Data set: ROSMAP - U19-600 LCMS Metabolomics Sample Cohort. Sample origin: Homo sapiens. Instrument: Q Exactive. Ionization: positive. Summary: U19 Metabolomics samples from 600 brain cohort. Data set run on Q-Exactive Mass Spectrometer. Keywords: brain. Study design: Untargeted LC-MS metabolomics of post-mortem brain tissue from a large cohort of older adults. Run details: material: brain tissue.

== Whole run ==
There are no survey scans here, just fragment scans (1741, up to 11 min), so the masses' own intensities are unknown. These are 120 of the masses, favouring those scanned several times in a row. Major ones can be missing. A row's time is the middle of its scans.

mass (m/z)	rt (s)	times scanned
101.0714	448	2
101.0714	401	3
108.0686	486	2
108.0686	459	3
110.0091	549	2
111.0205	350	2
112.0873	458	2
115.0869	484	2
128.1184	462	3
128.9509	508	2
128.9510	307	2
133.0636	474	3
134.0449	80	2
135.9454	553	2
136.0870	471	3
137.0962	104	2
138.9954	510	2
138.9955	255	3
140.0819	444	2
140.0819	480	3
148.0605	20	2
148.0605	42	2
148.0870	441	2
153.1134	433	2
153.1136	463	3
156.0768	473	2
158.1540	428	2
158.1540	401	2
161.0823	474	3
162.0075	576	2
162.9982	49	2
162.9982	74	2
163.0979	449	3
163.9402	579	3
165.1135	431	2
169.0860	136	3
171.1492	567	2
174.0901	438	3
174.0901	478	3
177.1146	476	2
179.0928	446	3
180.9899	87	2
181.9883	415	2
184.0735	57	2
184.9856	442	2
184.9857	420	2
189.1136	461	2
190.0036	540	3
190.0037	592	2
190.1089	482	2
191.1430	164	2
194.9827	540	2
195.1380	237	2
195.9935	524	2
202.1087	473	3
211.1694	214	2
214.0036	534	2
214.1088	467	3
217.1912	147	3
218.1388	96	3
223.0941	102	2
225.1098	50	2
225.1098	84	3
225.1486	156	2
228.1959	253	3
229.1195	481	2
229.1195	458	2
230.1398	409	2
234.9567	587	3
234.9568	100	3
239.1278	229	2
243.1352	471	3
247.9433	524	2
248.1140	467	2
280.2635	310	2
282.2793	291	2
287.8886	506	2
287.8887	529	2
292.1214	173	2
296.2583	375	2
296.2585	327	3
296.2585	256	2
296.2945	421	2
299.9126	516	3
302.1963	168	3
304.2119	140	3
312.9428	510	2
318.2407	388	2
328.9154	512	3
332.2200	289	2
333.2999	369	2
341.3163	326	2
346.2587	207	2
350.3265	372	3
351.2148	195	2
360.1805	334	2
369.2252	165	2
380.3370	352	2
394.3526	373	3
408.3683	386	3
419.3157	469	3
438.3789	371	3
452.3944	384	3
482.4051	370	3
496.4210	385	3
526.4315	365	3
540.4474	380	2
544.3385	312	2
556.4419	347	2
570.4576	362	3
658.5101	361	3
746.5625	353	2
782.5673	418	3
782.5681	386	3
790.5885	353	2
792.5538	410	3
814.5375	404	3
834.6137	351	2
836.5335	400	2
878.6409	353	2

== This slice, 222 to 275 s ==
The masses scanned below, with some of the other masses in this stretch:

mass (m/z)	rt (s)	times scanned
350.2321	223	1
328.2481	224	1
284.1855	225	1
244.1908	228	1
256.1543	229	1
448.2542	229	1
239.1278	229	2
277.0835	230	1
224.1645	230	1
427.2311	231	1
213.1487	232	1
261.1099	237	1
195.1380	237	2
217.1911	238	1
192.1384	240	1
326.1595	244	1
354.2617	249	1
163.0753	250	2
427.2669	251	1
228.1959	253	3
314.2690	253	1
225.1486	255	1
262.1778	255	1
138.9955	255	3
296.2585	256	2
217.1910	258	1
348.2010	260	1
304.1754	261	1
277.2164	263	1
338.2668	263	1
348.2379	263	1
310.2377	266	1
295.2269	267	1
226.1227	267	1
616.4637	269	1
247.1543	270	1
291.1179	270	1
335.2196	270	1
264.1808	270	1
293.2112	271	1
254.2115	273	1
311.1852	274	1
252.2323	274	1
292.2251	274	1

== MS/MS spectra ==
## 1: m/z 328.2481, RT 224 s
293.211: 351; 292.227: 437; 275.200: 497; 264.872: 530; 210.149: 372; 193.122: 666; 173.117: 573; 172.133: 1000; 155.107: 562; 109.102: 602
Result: The ion is C18H34NO4+. (p = 1.00).
Assigned peaks:
293.211 = C18H29O3+
292.227 = C18H30NO2+
210.149 = C12H20NO2+
173.117 = C9H17O3+
172.133 = C9H18NO2+
155.107 = C9H15O2+
109.102 = C8H13+

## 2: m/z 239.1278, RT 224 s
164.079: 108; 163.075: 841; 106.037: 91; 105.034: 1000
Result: Likely formula C13H18O4 ([M+H]+, ion C13H19O4+). (p = 0.96).
Assigned peaks:
163.075 = C10H11O2+
105.034 = C7H5O+

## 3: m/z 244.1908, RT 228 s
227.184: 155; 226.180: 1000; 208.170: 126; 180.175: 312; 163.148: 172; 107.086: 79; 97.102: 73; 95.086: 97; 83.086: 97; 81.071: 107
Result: Likely formula C13H25NO3 ([M+H]+, ion C13H26NO3+). (p = 0.98). Class: Fatty Acyls.
Assigned peaks:
226.180 = C13H24NO2+
208.170 = C13H22NO+
180.175 = C12H22N+
163.148 = C12H19+
107.086 = C8H11+
97.102 = C7H13+
95.086 = C7H11+
83.086 = C6H11+
81.071 = C6H9+
Candidates for C13H25NO3 [M+H]+, with the chance of each:
13-amino-13-oxotridecanoic acid, NC(=O)CCCCCCCCCCCC(=O)O (in silico) 21%
not listed 79%

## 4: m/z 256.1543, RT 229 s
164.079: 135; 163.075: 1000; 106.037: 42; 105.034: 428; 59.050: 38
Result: Elutes with scan 2, and together they fit one molecule, C13H18O4, as [M+H]+ there and [M+NH4]+ here. The ion is then C13H22NO4+.
Assigned peaks:
163.075 = C10H11O2+
105.034 = C7H5O+
Candidates for C13H18O4 [M+NH4]+, with the chance of each:
1-(2-hydroxypropoxy)propan-2-yl benzoate, CC(O)COCC(C)OC(=O)c1ccccc1 28%
1-(1-hydroxypropan-2-yloxy)propan-2-yl benzoate, CC(CO)OCC(C)OC(=O)c1ccccc1 9%
2-(2-hydroxypropoxy)propyl benzoate, CC(O)COC(C)COC(=O)c1ccccc1 7%
2-(1-hydroxypropan-2-yloxy)propyl benzoate, CC(CO)OC(C)COC(=O)c1ccccc1 3%
not listed 53%

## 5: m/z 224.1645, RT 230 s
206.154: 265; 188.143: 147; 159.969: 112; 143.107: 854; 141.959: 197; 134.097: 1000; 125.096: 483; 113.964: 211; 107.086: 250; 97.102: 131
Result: The ion is C13H22NO2+. (p = 1.00).
Assigned peaks:
206.154 = C13H20NO+
188.143 = C13H18N+
143.107 = C8H15O2+
134.097 = C9H12N+
125.096 = C8H13O+
107.086 = C8H11+
97.102 = C7H13+

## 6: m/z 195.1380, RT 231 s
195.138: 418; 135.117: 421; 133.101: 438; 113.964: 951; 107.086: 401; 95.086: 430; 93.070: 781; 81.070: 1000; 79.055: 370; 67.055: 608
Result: The ion is C12H19O2+. (p = 1.00).
Assigned peaks:
195.138 = precursor
135.117 = C10H15+
133.101 = C10H13+
107.086 = C8H11+
95.086 = C7H11+
93.070 = C7H9+
81.070 = C6H9+
79.055 = C6H7+
67.055 = C5H7+

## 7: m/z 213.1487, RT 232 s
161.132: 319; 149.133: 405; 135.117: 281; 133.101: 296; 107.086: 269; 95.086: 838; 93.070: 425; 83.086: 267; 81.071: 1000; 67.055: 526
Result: The ion is C12H21O3+. (p = 1.00).
Assigned peaks:
149.133 = C11H17+
135.117 = C10H15+
133.101 = C10H13+
107.086 = C8H11+
95.086 = C7H11+
93.070 = C7H9+
83.086 = C6H11+
81.071 = C6H9+
67.055 = C5H7+
Candidates for C12H22O4 [M+H-H2O]+, with the chance of each:
Dodecanedioic acid, O=C(O)CCCCCCCCCCC(=O)O 13%
not listed 87%

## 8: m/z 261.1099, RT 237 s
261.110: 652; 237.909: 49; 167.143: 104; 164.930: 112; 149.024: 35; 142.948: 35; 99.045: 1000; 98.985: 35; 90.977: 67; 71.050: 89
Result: Likely formula C13H18O4 ([M+Na]+, ion C13H18NaO4+). (p = 0.93). Class: Benzene and substituted derivatives. This ion alone may not settle the call.
Assigned peaks:
261.110 = precursor
99.045 = C5H7O2+
71.050 = C4H7O+

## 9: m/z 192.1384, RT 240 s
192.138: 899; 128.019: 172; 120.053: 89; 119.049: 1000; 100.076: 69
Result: The ion is C12H18NO+. (p = 1.00).
Assigned peaks:
192.138 = precursor
119.049 = C8H7O+
100.076 = C5H10NO+

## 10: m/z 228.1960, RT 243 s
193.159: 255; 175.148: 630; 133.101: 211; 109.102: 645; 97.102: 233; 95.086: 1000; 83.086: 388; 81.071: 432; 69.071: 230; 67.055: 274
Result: The ion is C13H26NO2+. (p = 1.00). Class: Fatty Acyls.
Assigned peaks:
193.159 = C13H21O+
175.148 = C13H19+
133.101 = C10H13+
109.102 = C8H13+
97.102 = C7H13+
95.086 = C7H11+
83.086 = C6H11+
81.071 = C6H9+
69.071 = C5H9+
67.055 = C5H7+

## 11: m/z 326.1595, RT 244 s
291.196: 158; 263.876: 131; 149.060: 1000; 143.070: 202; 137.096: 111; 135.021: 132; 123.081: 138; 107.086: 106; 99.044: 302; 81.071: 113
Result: Likely formula C16H20O6 ([M+NH4]+, ion C16H24NO6+). (p = 0.96).
Assigned peaks:
149.060 = C9H9O2+
143.070 = C7H11O3+
137.096 = C9H13O+
123.081 = C8H11O+
107.086 = C8H11+
99.044 = C5H7O2+
81.071 = C6H9+
Candidates for C16H20O6 [M+NH4]+, with the chance of each:
CC(=O)CCC(=O)OCCOCCOC(=O)c1ccccc1 (in silico) 14%
not listed 86%

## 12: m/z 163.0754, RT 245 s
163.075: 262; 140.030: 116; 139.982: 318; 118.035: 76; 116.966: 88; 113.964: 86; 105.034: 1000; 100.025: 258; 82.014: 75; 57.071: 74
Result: The ion is C10H11O2+. (p = 0.98).
Assigned peaks:
163.075 = precursor
105.034 = C7H5O+

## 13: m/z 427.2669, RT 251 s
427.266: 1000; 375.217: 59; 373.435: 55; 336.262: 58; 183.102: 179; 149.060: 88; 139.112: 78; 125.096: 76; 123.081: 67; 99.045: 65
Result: Likely formula C21H40O7 ([M+Na]+, ion C21H40NaO7+). This ion alone may not settle the call. (p = 0.91).
Assigned peaks:
427.266 = precursor
183.102 = C10H15O3+
149.060 = C9H9O2+
139.112 = C9H15O+
125.096 = C8H13O+
123.081 = C8H11O+
99.045 = C5H7O2+

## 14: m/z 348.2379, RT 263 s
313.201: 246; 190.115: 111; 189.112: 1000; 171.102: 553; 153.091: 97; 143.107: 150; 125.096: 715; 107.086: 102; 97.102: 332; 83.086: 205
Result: Likely formula C17H30O6 ([M+NH4]+, ion C17H34NO6+). (p = 0.95).
Assigned peaks:
189.112 = C9H17O4+
171.102 = C9H15O3+
153.091 = C9H13O2+
143.107 = C8H15O2+
125.096 = C8H13O+
107.086 = C8H11+
97.102 = C7H13+
83.086 = C6H11+

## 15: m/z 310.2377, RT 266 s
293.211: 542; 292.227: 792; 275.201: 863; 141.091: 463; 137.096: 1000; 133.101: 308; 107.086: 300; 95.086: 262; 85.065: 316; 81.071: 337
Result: The ion is C18H32NO3+. (p = 0.99).
Assigned peaks:
293.211 = C18H29O3+
292.227 = C18H30NO2+
275.201 = C18H27O2+
141.091 = C8H13O2+
137.096 = C9H13O+
133.101 = C10H13+
107.086 = C8H11+
95.086 = C7H11+
85.065 = C5H9O+
81.071 = C6H9+

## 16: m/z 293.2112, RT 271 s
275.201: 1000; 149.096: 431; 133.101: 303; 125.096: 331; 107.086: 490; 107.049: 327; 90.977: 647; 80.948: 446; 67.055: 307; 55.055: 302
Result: The ion is C18H29O3+. (p = 1.00).
Assigned peaks:
275.201 = C18H27O2+
149.096 = C10H13O+
133.101 = C10H13+
125.096 = C8H13O+
107.086 = C8H11+
107.049 = C7H7O+
67.055 = C5H7+
55.055 = C4H7+

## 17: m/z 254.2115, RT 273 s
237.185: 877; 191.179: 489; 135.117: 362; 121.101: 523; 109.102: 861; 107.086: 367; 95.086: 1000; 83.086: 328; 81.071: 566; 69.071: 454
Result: The ion is C15H28NO2+. (p = 1.00).
Assigned peaks:
237.185 = C15H25O2+
191.179 = C14H23+
135.117 = C10H15+
121.101 = C9H13+
109.102 = C8H13+
107.086 = C8H11+
95.086 = C7H11+
83.086 = C6H11+
81.071 = C6H9+
69.071 = C5H9+

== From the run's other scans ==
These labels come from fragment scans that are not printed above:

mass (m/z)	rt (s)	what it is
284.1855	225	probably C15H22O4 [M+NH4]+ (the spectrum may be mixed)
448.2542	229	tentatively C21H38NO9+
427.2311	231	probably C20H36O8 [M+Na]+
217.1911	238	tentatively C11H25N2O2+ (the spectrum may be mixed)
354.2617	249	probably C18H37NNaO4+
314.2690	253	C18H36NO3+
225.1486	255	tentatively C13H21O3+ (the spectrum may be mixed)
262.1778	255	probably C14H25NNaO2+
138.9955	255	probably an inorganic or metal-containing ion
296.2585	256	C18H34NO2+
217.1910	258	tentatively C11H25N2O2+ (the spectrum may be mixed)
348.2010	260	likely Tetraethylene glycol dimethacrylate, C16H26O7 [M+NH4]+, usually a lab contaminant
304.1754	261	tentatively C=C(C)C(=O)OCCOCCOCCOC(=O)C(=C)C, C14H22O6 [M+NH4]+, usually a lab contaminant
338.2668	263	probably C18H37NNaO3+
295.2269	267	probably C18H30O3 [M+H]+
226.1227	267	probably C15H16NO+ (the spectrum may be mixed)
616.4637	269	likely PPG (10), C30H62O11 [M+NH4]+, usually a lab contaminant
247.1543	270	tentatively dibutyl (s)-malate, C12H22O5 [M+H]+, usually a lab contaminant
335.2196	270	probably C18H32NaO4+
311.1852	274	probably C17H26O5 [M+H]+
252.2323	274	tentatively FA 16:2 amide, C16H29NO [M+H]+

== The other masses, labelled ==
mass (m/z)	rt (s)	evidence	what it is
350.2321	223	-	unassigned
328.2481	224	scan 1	C18H34NO4+
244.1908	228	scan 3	probably C13H25NO3 [M+H]+
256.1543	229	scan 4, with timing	probably [M+NH4]+ of the molecule that gives 239.1278 (C13H18O4)
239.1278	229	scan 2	probably C13H18O4 [M+H]+
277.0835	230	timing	probably [M+K]+ of the molecule that gives 239.1278 (C13H18O4)
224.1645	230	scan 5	C13H22NO2+
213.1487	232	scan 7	C12H21O3+
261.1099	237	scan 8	probably C13H18O4 [M+Na]+
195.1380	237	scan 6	C12H19O2+
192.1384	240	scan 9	C12H18NO+
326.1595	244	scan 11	probably C16H20O6 [M+NH4]+
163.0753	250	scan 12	C10H11O2+
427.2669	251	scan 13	probably C21H40O7 [M+Na]+
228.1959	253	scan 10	C13H26NO2+
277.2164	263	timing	probably [M+H-H2O]+ of the molecule that gives 295.2269 (C18H30O3)
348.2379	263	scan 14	probably C17H30O6 [M+NH4]+
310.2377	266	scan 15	C18H32NO3+
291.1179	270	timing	probably [M+2Na-H]+ of the molecule that gives 247.1543 (tentatively dibutyl (s)-malate), usually a lab contaminant
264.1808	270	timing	probably [M+NH4]+ of the molecule that gives 247.1543 (tentatively dibutyl (s)-malate), usually a lab contaminant
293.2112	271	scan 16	C18H29O3+
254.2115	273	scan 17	C15H28NO2+
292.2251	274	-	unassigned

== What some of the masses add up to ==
- At 229 s, 3 masses probably come from one molecule, C13H18O4: 239.1278 [M+H]+, 256.1543 [M+NH4]+ and 277.0835 [M+K]+.
- At 267 s, 2 masses probably come from one molecule, C18H30O3: 295.2269 [M+H]+ and 277.2164 [M+H-H2O]+.
- At 270 s, 3 masses probably come from one molecule, tentatively dibutyl (s)-malate (C12H22O5), usually a lab contaminant: 247.1543 [M+H]+, 264.1808 [M+NH4]+ and 291.1179 [M+2Na-H]+.